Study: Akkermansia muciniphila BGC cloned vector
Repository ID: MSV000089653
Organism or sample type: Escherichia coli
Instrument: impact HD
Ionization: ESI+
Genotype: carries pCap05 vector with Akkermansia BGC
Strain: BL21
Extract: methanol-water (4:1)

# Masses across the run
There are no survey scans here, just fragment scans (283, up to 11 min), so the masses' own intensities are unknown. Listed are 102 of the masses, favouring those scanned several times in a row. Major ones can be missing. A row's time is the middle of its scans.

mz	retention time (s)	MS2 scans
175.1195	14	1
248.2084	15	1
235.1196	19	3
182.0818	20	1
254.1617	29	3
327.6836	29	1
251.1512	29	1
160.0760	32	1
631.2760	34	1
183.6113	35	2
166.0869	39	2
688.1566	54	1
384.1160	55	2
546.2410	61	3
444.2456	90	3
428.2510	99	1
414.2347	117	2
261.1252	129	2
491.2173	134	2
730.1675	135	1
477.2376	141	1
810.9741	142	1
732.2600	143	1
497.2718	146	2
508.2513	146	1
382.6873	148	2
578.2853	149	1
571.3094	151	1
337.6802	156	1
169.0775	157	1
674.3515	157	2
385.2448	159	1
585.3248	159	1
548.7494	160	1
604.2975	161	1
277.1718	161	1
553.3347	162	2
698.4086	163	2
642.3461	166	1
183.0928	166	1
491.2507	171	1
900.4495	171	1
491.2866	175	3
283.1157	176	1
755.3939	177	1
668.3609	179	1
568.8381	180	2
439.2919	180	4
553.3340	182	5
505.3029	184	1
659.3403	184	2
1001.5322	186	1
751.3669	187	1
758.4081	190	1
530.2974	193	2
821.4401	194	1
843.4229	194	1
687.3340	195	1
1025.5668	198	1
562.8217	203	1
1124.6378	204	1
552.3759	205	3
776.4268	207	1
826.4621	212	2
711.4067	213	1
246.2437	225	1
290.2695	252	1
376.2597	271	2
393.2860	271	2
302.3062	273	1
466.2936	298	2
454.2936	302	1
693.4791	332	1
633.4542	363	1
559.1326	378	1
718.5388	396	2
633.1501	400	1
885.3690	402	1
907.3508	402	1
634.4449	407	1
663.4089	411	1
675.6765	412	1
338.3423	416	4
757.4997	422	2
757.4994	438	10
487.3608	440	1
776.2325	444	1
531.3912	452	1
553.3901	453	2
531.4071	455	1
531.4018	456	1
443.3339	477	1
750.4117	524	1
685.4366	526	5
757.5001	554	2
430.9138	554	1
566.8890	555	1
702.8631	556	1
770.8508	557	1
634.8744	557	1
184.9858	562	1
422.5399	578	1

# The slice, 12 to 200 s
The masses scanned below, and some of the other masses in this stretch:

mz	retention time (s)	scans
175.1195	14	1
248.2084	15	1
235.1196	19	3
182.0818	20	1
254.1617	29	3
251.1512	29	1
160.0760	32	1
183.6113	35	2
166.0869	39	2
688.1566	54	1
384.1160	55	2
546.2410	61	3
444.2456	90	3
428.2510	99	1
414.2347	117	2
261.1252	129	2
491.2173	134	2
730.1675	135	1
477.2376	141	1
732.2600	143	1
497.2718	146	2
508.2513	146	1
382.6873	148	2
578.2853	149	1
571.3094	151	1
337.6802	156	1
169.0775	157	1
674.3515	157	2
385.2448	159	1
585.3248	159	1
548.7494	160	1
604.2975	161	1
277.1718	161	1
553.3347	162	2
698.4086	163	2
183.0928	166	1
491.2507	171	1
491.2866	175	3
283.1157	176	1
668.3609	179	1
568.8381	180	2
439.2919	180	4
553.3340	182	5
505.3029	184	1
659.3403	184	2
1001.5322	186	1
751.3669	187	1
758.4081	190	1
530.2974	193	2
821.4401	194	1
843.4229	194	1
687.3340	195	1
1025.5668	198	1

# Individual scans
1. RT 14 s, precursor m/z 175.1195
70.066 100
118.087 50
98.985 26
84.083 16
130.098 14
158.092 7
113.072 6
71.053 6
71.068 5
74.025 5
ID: Tentatively Arginine, NC(N)=NCCCC(N)C(=O)O (C6H14N4O2, [M+H]+). Confidence 0.56. Likely class: Carboxylic acids and derivatives.
Chance of each structure for C6H14N4O2 [M+H]+:
  Arginine, NC(N)=NCCCC(N)C(=O)O, p=0.56
  other, p=0.44
Peaks:
  70.066 = C4H8N+
  113.072 = C5H9N2O+
  118.087 = C5H12NO2+
  130.098 = C5H12N3O+

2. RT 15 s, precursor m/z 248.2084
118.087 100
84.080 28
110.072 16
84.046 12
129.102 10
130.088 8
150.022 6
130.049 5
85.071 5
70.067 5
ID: No confident formula. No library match.

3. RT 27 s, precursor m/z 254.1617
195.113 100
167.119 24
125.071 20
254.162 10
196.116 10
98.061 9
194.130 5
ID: [M+H]+ of C11H19N5O2; a weak lead is Verpacamide A, NC(N)=NCCCC1NC(=O)C2CCCN2C1=O or something close to it. Confidence 0.68. Likely class: Carboxylic acids and derivatives.
Peaks:
  98.061 = C5H8NO+
  125.071 = C6H9N2O+
  167.119 = C9H15N2O+
  194.130 = C10H16N3O+
  195.113 = C10H15N2O2+
  254.162 = C11H20N5O2+ precursor

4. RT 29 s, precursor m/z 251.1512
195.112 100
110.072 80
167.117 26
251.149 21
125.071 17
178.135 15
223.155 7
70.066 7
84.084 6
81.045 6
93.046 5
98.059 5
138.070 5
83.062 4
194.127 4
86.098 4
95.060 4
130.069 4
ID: C12H19N4O2+; most likely C12H18N4O2 as [M+H]+. No structure assigned. Confidence 0.84. Likely class: Carboxylic acids and derivatives.
Chance of each structure for C12H18N4O2 [M+H]+:
  Cyclo(histidyl-leucyl), CC(C)CC1NC(=O)C(Cc2cnc[nH]2)NC1=O, p=0.37
  other, p=0.63
Peaks:
  70.066 = C4H8N+
  81.045 = C4H5N2+
  86.098 = C5H12N+
  93.046 = C5H5N2+
  95.060 = C5H7N2+
  110.072 = C5H8N3+
  125.071 = C6H9N2O+
  195.112 = C10H15N2O2+
  251.149 = C12H19N4O2+ precursor

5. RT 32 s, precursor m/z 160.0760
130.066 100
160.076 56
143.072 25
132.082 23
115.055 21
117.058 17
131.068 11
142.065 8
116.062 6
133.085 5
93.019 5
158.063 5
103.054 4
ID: Tentatively quinolin-4-ylmethanol, OCc1ccnc2ccccc12 (C10H9NO, [M+H]+). Confidence 0.60. Likely class: Quinolines and derivatives.
Chance of each structure for C10H9NO [M+H]+:
  quinolin-4-ylmethanol, OCc1ccnc2ccccc12, p=0.60
  other, p=0.40
Peaks:
  103.054 = C8H7+
  115.055 = C9H7+
  117.058 = C8H7N+•
  130.066 = C9H8N+
  132.082 = C9H10N+
  142.065 = C10H8N+
  160.076 = C10H10NO+ precursor

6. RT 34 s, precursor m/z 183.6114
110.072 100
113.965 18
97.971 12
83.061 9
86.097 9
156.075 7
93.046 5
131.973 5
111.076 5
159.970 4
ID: No confident formula. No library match.

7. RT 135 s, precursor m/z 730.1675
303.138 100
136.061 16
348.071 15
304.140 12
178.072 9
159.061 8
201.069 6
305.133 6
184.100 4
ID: [M+H]+ of C23H37N7O14P2S, probably 3'-dephospho-acetyl-coenzyme A, CC(=O)SCCNC(=O)CCNC(=O)C(O)C(C)(C)COP(=O)(O)OP(=O)(O)OCC1OC(n2cnc3c(N)ncnc32)C(O)C1O. Confidence 0.71. Likely class: Fatty Acyls.
Chance of each structure for C23H37N7O14P2S [M+H]+:
  3'-dephospho-acetyl-coenzyme A, CC(=O)SCCNC(=O)CCNC(=O)C(O)C(C)(C)COP(=O)(O)OP(=O)(O)OCC1OC(n2cnc3c(N)ncnc32)C(O)C1O, p=0.71
  other, p=0.29
Peaks:
  136.061 = C4H10NO4+

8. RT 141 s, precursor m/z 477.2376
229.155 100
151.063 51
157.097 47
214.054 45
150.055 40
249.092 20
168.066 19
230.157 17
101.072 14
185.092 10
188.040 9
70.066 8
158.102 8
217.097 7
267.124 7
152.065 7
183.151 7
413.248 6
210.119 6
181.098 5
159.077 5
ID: C20H37N4O7S+; most likely C20H36N4O7S as [M+H]+. No structure assigned. Confidence 0.90. Likely class: Polypeptides.
Chance of each structure for C20H36N4O7S [M+H]+:
  CCC(C)C(NC(=O)C1CCCN1C(=O)C(CCS(C)=O)NC(=O)C(N)C(C)O)C(=O)O (in silico), p=0.08
  CC(C)CC(NC(=O)C1CCCN1C(=O)C(CCS(C)=O)NC(=O)C(N)C(C)O)C(=O)O (in silico), p=0.03
  other, p=0.89
Peaks:
  70.066 = C4H8N+
  101.072 = C4H9N2O+
  150.055 = C8H8NO2+
  151.063 = C6H7N4O+
  157.097 = C7H13N2O2+
  159.077 = C6H11N2O3+
  168.066 = C8H10NO3+
  181.098 = C9H13N2O2+
  185.092 = C8H13N2O3+
  214.054 = C9H12NO3S+
  217.097 = C12H13N2O2+
  229.155 = C11H21N2O3+
  267.124 = C14H19O5+

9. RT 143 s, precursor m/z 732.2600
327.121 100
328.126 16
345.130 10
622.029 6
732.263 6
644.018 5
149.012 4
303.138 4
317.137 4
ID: Tentatively N=c1nc(O)c2c([nH]1)NCC(CNc1ccc(C(=O)NC(CCC(=O)NC(CCC(=O)NC(CCC(=O)O)C(=O)O)C(=O)O)C(=O)O)cc1)N2C=O (C30H37N9O13, [M+H]+). Confidence 0.61.
Chance of each structure for C30H37N9O13 [M+H]+:
  N=c1nc(O)c2c([nH]1)NCC(CNc1ccc(C(=O)NC(CCC(=O)NC(CCC(=O)NC(CCC(=O)O)C(=O)O)C(=O)O)C(=O)O)cc1)N2C=O, p=0.61
  Nc1nc2c(c(=O)[nH]1)NC(CN(C=O)c1ccc(C(=O)NC(CCC(=O)NC(CCC(=O)NC(CCC(=O)O)C(=O)O)C(=O)O)C(=O)O)cc1)CN2, p=0.05
  other, p=0.34

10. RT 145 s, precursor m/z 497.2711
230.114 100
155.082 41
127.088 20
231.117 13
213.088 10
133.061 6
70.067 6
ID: [M+H]+ of C22H36N6O7; a weak lead is CCC(C)C(NC(=O)C1CCCN1C(=O)CN)C(=O)N1CCCC1C(=O)NC(CC(N)=O)C(=O)O or something close to it. Confidence 0.52. Likely class: Polypeptides.
Peaks:
  127.088 = C6H11N2O+
  133.061 = C4H9N2O3+
  155.082 = C7H11N2O2+
  213.088 = C9H13N2O4+
  230.114 = C9H16N3O4+

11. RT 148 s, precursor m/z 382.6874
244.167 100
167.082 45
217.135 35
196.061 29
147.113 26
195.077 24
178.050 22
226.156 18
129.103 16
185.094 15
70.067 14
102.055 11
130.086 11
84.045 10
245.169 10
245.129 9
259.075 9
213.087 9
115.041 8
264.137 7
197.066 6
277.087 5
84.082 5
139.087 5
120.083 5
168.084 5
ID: By mass alone: 147.113 C6H15N2O2+, 139.087 C7H11N2O+, 102.055 C4H8NO2+, 84.082 C5H10N+, 84.045 C4H6NO+. No confident formula. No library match.

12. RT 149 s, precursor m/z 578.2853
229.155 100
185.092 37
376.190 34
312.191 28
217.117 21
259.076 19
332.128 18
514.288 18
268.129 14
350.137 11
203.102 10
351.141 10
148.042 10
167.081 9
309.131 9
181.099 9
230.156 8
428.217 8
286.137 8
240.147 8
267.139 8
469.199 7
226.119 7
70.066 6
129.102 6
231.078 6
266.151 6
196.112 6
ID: C24H44N5O9S+; most likely C24H43N5O9S as [M+H]+. No structure assigned. Confidence 0.83.
Peaks:
  70.066 = C4H8N+
  185.092 = C8H13N2O3+
  226.119 = C10H16N3O3+
  229.155 = C11H21N2O3+
  231.078 = C12H11N2O3+
  240.147 = C10H18N5O2+
  266.151 = C13H20N3O3+
  268.129 = C12H18N3O4+
  332.128 = C13H22N3O5S+
  350.137 = C8H24N5O8S+
  351.141 = C13H23N2O9+
  469.199 = C17H33N4O9S+
  514.288 = C23H40N5O8+

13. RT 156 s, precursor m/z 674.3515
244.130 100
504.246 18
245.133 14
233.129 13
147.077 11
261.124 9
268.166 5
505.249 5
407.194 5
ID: [M+H]+ of C32H47N7O9; a weak lead is CC(N)C(=O)NC(C(=O)N1CCCC1C(=O)NC(Cc1ccc(O)cc1)C(=O)N1CCCC1C(=O)NC(CCC(N)=O)C(=O)O)C(C)C or something close to it. Confidence 0.51.
Peaks:
  147.077 = C5H11N2O3+
  233.129 = C13H17N2O2+
  244.130 = C10H18N3O4+
  261.124 = C14H17N2O3+
  268.166 = C13H22N3O3+
  407.194 = C19H27N4O6+
  504.246 = C24H34N5O7+

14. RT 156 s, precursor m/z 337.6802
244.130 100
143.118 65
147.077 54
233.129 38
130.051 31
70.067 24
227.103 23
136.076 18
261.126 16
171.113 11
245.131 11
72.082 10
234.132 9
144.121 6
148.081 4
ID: By mass alone: 130.051 C5H8NO3+. No confident formula. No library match.

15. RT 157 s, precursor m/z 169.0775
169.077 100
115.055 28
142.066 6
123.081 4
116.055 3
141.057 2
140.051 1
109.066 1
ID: C11H9N2+; most likely C11H8N2 as [M+H]+. No structure assigned. Confidence 0.88. Likely class: Indoles and derivatives.
Chance of each structure for C11H8N2 [M+H]+:
  Norharman, c1ccc2c(c1)[nH]c1cnccc12, p=0.06
  Carboline, c1ccc2c(c1)[nH]c1ncccc12, p=0.05
  other, p=0.89
Peaks:
  115.055 = C9H7+
  140.051 = C10H6N+
  142.066 = C10H8N+
  169.077 = C11H9N2+ precursor

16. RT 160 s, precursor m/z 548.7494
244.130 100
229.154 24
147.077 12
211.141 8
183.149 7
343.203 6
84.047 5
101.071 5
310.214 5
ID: By mass alone: 147.077 C5H11N2O3+, 101.071 C4H9N2O+. No confident formula. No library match.

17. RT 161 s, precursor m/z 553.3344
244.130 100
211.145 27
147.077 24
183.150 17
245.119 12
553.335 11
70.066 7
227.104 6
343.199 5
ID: [M+H]+ of C26H44N6O7; a weak lead is CC(C)CC(N)C(=O)N1CCCC1C(=O)NC(C(=O)N1CCCC1C(=O)NC(CCC(N)=O)C(=O)O)C(C)C or something close to it. Confidence 0.53.
Peaks:
  147.077 = C5H11N2O3+
  183.150 = C10H19N2O+
  211.145 = C11H19N2O2+
  244.130 = C10H18N3O4+
  343.199 = C15H27N4O5+
  553.335 = C26H45N6O7+ precursor

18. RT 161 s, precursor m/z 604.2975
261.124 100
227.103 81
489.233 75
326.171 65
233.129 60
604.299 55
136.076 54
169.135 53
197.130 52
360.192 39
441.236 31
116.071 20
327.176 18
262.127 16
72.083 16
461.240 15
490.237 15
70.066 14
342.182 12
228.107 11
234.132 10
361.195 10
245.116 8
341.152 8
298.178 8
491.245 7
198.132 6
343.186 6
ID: [M+H]+ of C29H41N5O9; probably beta-casochemotide-1, CC(C)C(NC(=O)C1CCCN1C(=O)C(N)Cc1ccc(O)cc1)C(=O)NC(CCC(=O)O)C(=O)N1CCCC1C(=O)O or a near isomer. Confidence 0.73. Likely class: Polypeptides.
Peaks:
  70.066 = C4H8N+
  116.071 = C5H10NO2+
  136.076 = C8H10NO+
  169.135 = C9H17N2O+
  227.103 = C10H15N2O4+
  233.129 = C13H17N2O2+
  261.124 = C14H17N2O3+
  298.178 = C14H24N3O4+
  326.171 = C15H24N3O5+
  341.152 = C19H21N2O4+
  342.182 = C19H24N3O3+
  360.192 = C19H26N3O4+
  441.236 = C20H33N4O7+
  461.240 = C23H33N4O6+
  604.299 = C29H42N5O9+ precursor

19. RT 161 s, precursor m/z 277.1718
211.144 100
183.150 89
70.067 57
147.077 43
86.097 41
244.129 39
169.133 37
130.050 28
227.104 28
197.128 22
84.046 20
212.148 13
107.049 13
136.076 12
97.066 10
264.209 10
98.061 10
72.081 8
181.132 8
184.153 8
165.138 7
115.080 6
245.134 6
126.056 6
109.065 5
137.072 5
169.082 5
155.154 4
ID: By mass alone: 86.097 C5H12N+, 72.081 C4H10N+. No confident formula. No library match.

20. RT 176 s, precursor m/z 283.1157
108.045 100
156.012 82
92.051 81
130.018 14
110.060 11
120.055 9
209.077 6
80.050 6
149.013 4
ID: By mass alone: 120.055 C6H6N3+, 110.060 C6H8NO+, 108.045 C6H6NO+, 92.051 C6H6N+, 80.050 C5H6N+. No confident formula. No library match.

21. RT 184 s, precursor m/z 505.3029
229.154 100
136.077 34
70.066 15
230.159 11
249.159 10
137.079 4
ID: [M+H]+ of C26H40N4O6; a weak lead is CCC(C)C(NC(=O)C1CCCN1C(=O)C(NC(=O)C(N)Cc1ccc(O)cc1)C(C)CC)C(=O)O or something close to it. Confidence 0.53.
Peaks:
  136.077 = C8H10NO+
  229.154 = C11H21N2O3+

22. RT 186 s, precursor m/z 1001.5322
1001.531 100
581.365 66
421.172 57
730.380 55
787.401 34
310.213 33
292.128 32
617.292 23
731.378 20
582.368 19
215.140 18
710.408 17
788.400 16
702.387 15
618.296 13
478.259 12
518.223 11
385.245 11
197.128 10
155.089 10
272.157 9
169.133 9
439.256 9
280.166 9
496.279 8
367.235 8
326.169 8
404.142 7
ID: C47H73N10O14+; most likely C47H72N10O14 as [M+H]+. No structure assigned. Confidence 0.84. Likely class: Carboxylic acids and derivatives.
Chance of each structure for C47H72N10O14 [M+H]+:
  CC(C)CC(NC(=O)C(NC(=O)C1CCCN1C(=O)C(CCC(=O)O)NC(=O)C(CCC(N)=O)NC(=O)C(N)Cc1ccc(O)cc1)C(C)C)C(=O)NCC(=O)N1CCCC1C(=O)NC(C(=O)O)C(C)C, p=0.43
  other, p=0.57
Peaks:
  197.128 = C10H17N2O2+
  215.140 = C10H19N2O3+
  272.157 = C7H22N5O6+
  280.166 = C14H22N3O3+
  292.128 = C10H14N9O2+
  310.213 = C16H28N3O3+
  1001.531 = C47H73N10O14+ precursor

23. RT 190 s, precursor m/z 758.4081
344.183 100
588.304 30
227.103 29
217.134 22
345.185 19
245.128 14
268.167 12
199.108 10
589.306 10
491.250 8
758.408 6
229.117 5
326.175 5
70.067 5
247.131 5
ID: C37H56N7O10+; most likely C37H55N7O10 as [M+H]+. No structure assigned. Confidence 0.88. Likely class: Carboxylic acids and derivatives.
Chance of each structure for C37H55N7O10 [M+H]+:
  CC(NC(=O)C(N)C(C)C)C(=O)N1CCCC1C(=O)NC(Cc1ccccc1)C(=O)N1CCCC1C(=O)NC(CCC(=O)O)C(=O)NC(C(=O)O)C(C)C (in silico), p=0.22
  other, p=0.78
Peaks:
  199.108 = C9H15N2O3+
  217.134 = C13H17N2O+
  227.103 = C10H15N2O4+
  245.128 = C14H17N2O2+
  268.167 = C13H22N3O3+
  758.408 = C37H56N7O10+ precursor

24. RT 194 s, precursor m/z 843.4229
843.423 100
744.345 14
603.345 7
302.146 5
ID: C38H60N8NaO12+; most likely C38H60N8O12 as [M+Na]+. No structure assigned. Another ion of the same compound would help confirm this. Confidence 0.87.

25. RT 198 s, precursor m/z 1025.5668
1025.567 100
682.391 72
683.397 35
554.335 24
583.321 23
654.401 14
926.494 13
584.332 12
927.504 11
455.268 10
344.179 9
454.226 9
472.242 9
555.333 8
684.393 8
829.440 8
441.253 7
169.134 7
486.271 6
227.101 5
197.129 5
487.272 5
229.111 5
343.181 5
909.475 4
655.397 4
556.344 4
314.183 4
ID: Tentative composition C50H77N10O13+. Confidence 0.52.
Peaks:
  169.134 = C9H17N2O+
  197.129 = C10H17N2O2+
  909.475 = C45H65N8O12+
  927.504 = C49H67N8O10+
  1025.567 = C50H77N10O13+ precursor

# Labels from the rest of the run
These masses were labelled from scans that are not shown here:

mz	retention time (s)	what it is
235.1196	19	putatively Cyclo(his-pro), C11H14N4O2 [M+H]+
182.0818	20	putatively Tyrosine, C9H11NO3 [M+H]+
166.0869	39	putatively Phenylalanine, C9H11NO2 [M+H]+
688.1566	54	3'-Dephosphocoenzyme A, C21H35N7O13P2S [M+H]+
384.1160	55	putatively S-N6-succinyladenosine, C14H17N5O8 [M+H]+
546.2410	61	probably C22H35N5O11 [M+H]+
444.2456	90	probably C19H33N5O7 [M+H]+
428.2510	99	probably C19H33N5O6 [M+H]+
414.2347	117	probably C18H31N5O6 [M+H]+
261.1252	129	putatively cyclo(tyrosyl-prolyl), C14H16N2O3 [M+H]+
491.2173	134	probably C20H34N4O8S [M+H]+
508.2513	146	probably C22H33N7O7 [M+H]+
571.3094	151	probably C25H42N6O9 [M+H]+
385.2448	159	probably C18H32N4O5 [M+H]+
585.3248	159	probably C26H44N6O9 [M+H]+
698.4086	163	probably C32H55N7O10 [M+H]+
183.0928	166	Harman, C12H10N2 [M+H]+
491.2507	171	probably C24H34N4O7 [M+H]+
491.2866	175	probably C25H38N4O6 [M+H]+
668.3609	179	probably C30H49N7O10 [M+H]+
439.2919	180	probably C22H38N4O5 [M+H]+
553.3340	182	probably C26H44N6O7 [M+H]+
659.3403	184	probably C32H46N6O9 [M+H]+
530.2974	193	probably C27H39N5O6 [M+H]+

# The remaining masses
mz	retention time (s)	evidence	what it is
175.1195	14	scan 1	tentatively Arginine, C6H14N4O2 [M+H]+
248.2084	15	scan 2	unlabelled
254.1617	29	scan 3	tentatively Verpacamide A or an isomer, C11H19N5O2 [M+H]+
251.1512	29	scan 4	probably C12H18N4O2 [M+H]+
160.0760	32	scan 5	tentatively quinolin-4-ylmethanol, C10H9NO [M+H]+
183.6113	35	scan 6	unlabelled
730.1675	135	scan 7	likely 3'-dephospho-acetyl-coenzyme A, C23H37N7O14P2S [M+H]+
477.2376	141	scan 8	probably C20H36N4O7S [M+H]+
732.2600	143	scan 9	tentatively N=c1nc(O)c2c([nH]1)NCC(CNc1ccc(C(=O)NC(CCC(=O)NC(CCC(=O)NC(CCC(=O)O)C(=O)O)C(=O)O)C(=O)O)cc1)N2C=O, C30H37N9O13 [M+H]+
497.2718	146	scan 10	tentatively CCC(C)C(NC(=O)C1CCCN1C(=O)CN)C(=O)N1CCCC1C(=O)NC(CC(N)=O)C(=O)O or an isomer, C22H36N6O7 [M+H]+
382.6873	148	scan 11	unlabelled
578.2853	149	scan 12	probably C24H43N5O9S [M+H]+
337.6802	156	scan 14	unlabelled
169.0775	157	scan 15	probably C11H8N2 [M+H]+
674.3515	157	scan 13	tentatively CC(N)C(=O)NC(C(=O)N1CCCC1C(=O)NC(Cc1ccc(O)cc1)C(=O)N1CCCC1C(=O)NC(CCC(N)=O)C(=O)O)C(C)C or an isomer, C32H47N7O9 [M+H]+
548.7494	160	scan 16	unlabelled
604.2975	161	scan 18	likely beta-casochemotide-1 or an isomer, C29H41N5O9 [M+H]+
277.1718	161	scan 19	unlabelled
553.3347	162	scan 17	tentatively CC(C)CC(N)C(=O)N1CCCC1C(=O)NC(C(=O)N1CCCC1C(=O)NC(CCC(N)=O)C(=O)O)C(C)C or an isomer, C26H44N6O7 [M+H]+
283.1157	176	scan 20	unlabelled
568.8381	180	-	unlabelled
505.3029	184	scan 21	tentatively CCC(C)C(NC(=O)C1CCCN1C(=O)C(NC(=O)C(N)Cc1ccc(O)cc1)C(C)CC)C(=O)O or an isomer, C26H40N4O6 [M+H]+
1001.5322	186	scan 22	probably C47H72N10O14 [M+H]+
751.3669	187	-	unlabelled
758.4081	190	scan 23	probably C37H55N7O10 [M+H]+
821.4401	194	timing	probably [M+H]+ of the molecule that gives 843.4229 (C38H60N8O12)
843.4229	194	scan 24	probably C38H60N8O12 [M+Na]+
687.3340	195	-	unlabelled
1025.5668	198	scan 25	tentatively C50H77N10O13+

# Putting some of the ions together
- At 194 s, 2 masses probably come from one molecule, C38H60N8O12: 843.4229 [M+Na]+ and 821.4401 [M+H]+.